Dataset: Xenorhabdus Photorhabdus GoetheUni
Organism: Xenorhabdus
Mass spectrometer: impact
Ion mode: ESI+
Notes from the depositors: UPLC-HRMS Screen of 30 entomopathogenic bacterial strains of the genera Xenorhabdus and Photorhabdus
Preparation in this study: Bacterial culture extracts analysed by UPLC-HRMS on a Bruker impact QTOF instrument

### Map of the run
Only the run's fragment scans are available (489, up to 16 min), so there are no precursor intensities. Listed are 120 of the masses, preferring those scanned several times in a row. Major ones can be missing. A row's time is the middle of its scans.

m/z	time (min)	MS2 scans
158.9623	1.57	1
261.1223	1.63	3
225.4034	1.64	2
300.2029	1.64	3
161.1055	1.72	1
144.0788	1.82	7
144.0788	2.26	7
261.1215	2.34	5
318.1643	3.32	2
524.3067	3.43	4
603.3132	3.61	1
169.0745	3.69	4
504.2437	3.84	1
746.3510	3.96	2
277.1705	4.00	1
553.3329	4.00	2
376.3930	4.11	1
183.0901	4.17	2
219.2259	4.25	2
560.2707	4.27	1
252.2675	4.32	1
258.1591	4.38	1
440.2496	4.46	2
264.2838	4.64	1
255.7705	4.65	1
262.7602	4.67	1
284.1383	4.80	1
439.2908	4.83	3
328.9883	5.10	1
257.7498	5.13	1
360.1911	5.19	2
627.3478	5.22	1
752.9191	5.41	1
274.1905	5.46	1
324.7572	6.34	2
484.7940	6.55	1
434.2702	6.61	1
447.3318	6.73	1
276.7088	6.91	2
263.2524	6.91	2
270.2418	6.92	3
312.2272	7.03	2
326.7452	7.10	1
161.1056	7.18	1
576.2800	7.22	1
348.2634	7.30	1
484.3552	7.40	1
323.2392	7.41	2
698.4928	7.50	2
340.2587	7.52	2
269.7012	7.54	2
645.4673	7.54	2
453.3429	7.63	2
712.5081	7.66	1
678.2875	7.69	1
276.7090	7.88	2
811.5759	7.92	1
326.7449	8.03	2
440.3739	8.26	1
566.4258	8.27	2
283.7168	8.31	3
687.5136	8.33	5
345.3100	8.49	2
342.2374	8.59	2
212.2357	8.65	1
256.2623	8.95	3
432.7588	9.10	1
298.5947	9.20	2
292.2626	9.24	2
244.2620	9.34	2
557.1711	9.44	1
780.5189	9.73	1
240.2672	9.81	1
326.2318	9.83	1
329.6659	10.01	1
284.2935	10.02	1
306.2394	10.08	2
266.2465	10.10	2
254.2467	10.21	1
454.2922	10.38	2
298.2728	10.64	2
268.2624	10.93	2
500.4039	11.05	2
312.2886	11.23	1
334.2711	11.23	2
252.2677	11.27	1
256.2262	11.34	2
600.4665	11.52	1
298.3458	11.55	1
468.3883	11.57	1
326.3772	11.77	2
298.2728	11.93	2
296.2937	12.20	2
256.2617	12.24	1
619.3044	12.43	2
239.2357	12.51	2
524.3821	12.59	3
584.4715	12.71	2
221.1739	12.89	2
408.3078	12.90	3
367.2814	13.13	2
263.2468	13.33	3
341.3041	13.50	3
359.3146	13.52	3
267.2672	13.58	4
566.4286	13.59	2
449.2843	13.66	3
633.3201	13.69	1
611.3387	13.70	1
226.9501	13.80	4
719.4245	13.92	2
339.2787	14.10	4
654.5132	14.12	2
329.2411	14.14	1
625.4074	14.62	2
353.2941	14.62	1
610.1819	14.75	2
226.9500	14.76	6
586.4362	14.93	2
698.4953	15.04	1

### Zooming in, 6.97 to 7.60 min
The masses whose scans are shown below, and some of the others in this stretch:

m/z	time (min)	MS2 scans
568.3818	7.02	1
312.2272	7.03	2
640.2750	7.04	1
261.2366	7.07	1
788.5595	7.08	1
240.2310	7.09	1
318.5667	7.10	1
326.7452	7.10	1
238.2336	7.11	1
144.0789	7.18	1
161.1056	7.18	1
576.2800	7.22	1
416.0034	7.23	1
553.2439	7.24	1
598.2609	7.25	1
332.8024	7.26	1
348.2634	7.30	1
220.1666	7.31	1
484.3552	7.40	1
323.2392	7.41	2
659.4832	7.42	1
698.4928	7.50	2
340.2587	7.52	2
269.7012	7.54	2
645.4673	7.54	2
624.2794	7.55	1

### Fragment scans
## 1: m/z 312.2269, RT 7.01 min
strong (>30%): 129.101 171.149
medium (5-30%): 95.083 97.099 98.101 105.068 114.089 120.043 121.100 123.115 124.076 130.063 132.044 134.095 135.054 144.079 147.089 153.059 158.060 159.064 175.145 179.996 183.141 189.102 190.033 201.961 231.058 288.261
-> Low-mass fragments fit 97.099 C7H13+. Formula candidates: C16H30N3O3+, score 0.25.

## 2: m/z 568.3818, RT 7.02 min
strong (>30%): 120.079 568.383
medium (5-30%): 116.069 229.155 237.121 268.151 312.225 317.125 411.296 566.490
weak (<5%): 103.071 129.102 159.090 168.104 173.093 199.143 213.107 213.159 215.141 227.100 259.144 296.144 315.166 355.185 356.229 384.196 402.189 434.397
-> Likely formula C30H51N5O4 ([M+Na]+, ion C30H51N5NaO4+). Another ion of the same compound would help confirm this. Estimated probability 0.75.
Annotated peaks:
- 116.069 C5H10NO2+
- 129.102 C6H13N2O+
- 159.090 C10H11N2+
- 215.141 C15H19O+
- 296.144 C14H19N5NaO+
- 317.125 C15H17N4O4+
- 384.196 C18H27N5NaO3+
- 568.383 precursor

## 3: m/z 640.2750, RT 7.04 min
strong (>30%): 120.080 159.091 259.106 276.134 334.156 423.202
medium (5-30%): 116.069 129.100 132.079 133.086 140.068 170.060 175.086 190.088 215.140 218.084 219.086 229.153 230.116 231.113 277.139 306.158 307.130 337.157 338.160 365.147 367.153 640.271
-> Ion formula probably C35H38N5O7+. Estimated probability 0.59.
Annotated peaks:
- 116.069 C5H10NO2+
- 120.080 C8H10N+
- 129.100 C6H13N2O+
- 132.079 C9H10N+
- 140.068 C7H10NO2+
- 159.091 C10H11N2+
- 170.060 C11H8NO+
- 175.086 C10H11N2O+
- 229.153 C11H21N2O3+
- 230.116 C14H16NO2+
- 259.106 C14H15N2O3+
- 306.158 C19H20N3O+
- 307.130 C20H19O3+
- 337.157 C25H21O+
- 640.271 precursor
Structure candidates for C35H37N5O7 [M+H]+, most likely first:
- CC1NC(=O)C(Cc2c[nH]c3ccccc23)NC(=O)C(Cc2ccccc2)NC(=O)C(Cc2ccc(O)cc2)NC(=O)C(C)OC1=O (in silico): 0.11
- something else: 0.89

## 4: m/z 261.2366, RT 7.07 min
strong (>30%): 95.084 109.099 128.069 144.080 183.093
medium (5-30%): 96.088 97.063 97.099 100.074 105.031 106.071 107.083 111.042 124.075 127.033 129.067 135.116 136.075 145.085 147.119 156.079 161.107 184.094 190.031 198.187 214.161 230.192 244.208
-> Precursor loses NH3 to 244.208, CH5N to 230.192.

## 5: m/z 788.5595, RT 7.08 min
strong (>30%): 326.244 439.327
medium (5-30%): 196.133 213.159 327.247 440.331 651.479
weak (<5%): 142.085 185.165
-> Ion formula probably C42H74N7O7+. Estimated probability 0.60. Likely class: Carboxylic acids and derivatives.
Annotated peaks:
- 185.165 C10H21N2O+
- 196.133 C11H18NO2+
- 213.159 C11H21N2O2+

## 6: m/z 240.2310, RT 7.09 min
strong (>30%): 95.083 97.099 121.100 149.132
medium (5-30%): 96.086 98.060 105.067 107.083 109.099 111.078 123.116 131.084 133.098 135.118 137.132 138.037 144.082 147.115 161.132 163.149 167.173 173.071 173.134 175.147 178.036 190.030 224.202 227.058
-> Ion formula probably C15H30NO+. Estimated probability 0.82.
Annotated peaks:
- 95.083 C7H11+
- 97.099 C7H13+
- 98.060 C5H8NO+
- 105.067 C8H9+
- 109.099 C8H13+
- 111.078 C7H11O+
- 121.100 C9H13+
- 123.116 C9H15+
- 137.132 C10H17+

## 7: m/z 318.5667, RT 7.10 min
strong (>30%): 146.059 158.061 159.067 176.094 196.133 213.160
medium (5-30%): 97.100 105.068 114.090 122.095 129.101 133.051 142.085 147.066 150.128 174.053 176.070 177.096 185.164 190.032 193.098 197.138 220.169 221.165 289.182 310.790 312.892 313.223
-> Low-mass fragments fit 97.100 C7H13+.

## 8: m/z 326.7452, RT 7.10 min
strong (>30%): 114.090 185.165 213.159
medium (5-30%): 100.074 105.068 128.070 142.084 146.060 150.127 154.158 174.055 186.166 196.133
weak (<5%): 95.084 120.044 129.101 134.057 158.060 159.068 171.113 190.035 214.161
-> Unassigned.

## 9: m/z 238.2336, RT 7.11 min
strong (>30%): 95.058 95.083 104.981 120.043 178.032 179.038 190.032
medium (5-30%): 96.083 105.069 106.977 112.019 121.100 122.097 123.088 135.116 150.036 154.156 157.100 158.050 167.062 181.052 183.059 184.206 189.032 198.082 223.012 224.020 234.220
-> Not annotated.

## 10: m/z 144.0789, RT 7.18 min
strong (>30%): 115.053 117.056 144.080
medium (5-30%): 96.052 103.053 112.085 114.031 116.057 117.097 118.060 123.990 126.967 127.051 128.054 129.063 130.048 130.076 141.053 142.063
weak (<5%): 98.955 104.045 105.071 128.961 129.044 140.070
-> Ion formula probably C10H10N+. This scan alone may not settle the call. Estimated probability 0.87.
Annotated peaks:
- 103.053 C8H7+
- 105.071 C8H9+
- 115.053 C9H7+
- 144.080 precursor

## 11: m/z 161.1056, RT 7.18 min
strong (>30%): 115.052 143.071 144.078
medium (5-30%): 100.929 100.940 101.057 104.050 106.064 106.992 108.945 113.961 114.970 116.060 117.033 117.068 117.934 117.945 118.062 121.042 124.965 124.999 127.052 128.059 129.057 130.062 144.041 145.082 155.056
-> Ion formula probably C10H13N2+. Estimated probability 0.86.
Annotated peaks:
- 104.050 C7H6N+
- 106.064 C7H8N+
- 115.052 C9H7+
- 117.068 C9H9+
- 118.062 C8H8N+
- 130.062 C9H8N+
- 144.078 C10H10N+
Structure candidates for C10H12N2 [M+H]+, most likely first:
- Tryptamine, NCCc1c[nH]c2ccccc12: 0.22
- Anatabine, C1=CCC(c2cccnc2)NC1: 0.07
- something else: 0.71

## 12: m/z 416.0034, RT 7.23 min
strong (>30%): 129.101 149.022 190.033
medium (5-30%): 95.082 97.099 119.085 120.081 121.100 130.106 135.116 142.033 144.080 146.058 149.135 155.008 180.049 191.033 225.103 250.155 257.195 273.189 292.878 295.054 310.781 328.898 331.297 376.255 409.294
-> Low-mass fragments fit 135.116 C10H15+, 97.099 C7H13+.

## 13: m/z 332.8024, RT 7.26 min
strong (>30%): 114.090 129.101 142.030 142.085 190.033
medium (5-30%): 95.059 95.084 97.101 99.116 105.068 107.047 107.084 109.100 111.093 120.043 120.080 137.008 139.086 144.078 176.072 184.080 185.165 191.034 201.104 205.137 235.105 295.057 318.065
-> Low-mass fragments fit 99.116 C7H15+, 97.101 C7H13+.

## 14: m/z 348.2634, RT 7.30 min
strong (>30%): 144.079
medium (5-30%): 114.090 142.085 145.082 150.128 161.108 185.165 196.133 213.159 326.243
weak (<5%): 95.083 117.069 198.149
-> Low-mass fragments fit 150.128 C10H16N+. Formula candidates: C20H34N3O2+, score 0.38.

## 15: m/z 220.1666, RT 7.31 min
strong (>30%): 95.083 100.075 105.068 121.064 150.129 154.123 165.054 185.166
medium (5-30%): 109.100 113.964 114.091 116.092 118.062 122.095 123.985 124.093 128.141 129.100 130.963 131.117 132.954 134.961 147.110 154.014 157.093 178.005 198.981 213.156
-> Low-mass fragments fit 154.123 C9H16NO+, 128.141 C8H18N+.

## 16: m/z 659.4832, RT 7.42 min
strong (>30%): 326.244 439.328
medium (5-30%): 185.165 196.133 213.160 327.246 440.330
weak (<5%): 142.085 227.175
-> Likely formula C36H62N6O5 ([M+H]+, ion C36H63N6O5+). Estimated probability 0.96.
Annotated peaks:
- 142.085 C7H12NO2+
- 185.165 C10H21N2O+
- 196.133 C11H18NO2+
Structure candidates for C36H62N6O5 [M+H]+, most likely first:
- Rhabdopeptide M, CNC(C(=O)NC(C(=O)N(C)C(C(=O)N(C)C(C(=O)NC(C(=O)NCCc1ccccc1)C(C)C)C(C)C)C(C)C)C(C)C)C(C)C: 0.24
- Rhabdopeptide N, CNC(C(=O)NC(C(=O)N(C)C(C(=O)NC(C(=O)N(C)C(C(=O)NCCc1ccccc1)C(C)C)C(C)C)C(C)C)C(C)C)C(C)C: 0.04
- CC(C)C(N)C(=O)N(C)C(C(=O)N(C)C(C(=O)N(C)C(C(=O)NC(C(=O)NCCc1ccccc1)C(C)C)C(C)C)C(C)C)C(C)C (in silico): 0.03
- something else: 0.69

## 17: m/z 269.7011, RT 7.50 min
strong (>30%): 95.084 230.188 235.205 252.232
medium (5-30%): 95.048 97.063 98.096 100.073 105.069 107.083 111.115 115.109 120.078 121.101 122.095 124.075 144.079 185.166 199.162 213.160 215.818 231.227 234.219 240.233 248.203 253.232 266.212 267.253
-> Unassigned.

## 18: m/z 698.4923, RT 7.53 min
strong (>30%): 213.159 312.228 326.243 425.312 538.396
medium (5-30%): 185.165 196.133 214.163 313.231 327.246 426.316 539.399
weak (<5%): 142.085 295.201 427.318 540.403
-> Likely formula C38H63N7O5 ([M+H]+, ion C38H64N7O5+). Estimated probability 0.95.
Annotated peaks:
- 185.165 C10H21N2O+
- 196.133 C11H18NO2+

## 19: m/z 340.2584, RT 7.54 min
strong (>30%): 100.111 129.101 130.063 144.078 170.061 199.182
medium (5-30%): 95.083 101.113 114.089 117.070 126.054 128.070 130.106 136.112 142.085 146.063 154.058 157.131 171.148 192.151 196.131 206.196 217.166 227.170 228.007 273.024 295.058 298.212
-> Precursor loses C3H6 to 298.212. Low-mass fragments fit 136.112 C9H14N+, 100.111 C6H14N+. Formula candidates: C18H34N3O3+, score 0.24.

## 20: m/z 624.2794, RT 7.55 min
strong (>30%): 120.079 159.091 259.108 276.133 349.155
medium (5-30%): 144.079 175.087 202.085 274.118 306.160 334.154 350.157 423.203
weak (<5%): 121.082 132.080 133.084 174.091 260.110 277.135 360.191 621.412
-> Tentatively CC1OC(=O)CCNC(=O)C(Cc2c[nH]c3ccccc23)NC(=O)C(Cc2ccccc2)NC(=O)C1NC(=O)Cc1ccccc1 or a related isomer (C35H37N5O6, [M+H]+). Estimated probability 0.52.
Annotated peaks:
- 120.079 C8H10N+
- 144.079 C10H10N+
- 159.091 C10H11N2+
- 202.085 C12H12NO2+
Structure candidates for C35H37N5O6 [M+H]+, most likely first:
- CC1OC(=O)CCNC(=O)C(Cc2c[nH]c3ccccc23)NC(=O)C(Cc2ccccc2)NC(=O)C1NC(=O)Cc1ccccc1: 0.38
- CC1OC(=O)CCNC(=O)C(Cc2ccccc2)NC(=O)C(Cc2c[nH]c3ccccc23)NC(=O)C1NC(=O)Cc1ccccc1: 0.07
- something else: 0.55

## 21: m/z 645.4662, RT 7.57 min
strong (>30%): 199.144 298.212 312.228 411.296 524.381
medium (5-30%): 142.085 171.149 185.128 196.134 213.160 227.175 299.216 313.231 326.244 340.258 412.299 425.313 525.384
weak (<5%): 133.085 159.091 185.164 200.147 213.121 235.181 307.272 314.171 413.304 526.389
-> Likely formula C35H60N6O5 ([M+H]+, ion C35H61N6O5+). Estimated probability 0.97.
Annotated peaks:
- 142.085 C7H12NO2+
- 159.091 C10H11N2+
- 171.149 C9H19N2O+
- 185.128 C9H17N2O2+
- 185.164 C10H21N2O+
- 213.121 C10H17N2O3+

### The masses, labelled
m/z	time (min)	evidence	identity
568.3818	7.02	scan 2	probably C30H51N5O4 [M+Na]+
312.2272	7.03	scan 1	unassigned
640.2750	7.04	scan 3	tentatively C35H38N5O7+
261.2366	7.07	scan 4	unassigned
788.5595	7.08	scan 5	tentatively C42H74N7O7+
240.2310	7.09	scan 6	tentatively C15H30NO+
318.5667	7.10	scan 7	unassigned
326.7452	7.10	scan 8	unassigned
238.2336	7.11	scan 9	unassigned
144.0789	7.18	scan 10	tentatively C10H10N+
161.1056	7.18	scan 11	tentatively C10H13N2+
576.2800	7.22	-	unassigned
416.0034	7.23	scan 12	unassigned
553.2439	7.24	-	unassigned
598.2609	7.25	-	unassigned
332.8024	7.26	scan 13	unassigned
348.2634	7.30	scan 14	unassigned
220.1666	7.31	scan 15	unassigned
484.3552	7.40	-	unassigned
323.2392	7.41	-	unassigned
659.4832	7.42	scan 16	probably C36H62N6O5 [M+H]+
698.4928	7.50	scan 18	probably C38H63N7O5 [M+H]+
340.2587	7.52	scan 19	unassigned
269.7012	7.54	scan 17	unassigned
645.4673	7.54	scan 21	probably C35H60N6O5 [M+H]+
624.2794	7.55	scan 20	tentatively CC1OC(=O)CCNC(=O)C(Cc2c[nH]c3ccccc23)NC(=O)C(Cc2ccccc2)NC(=O)C1NC(=O)Cc1ccccc1 or an isomer, C35H37N5O6 [M+H]+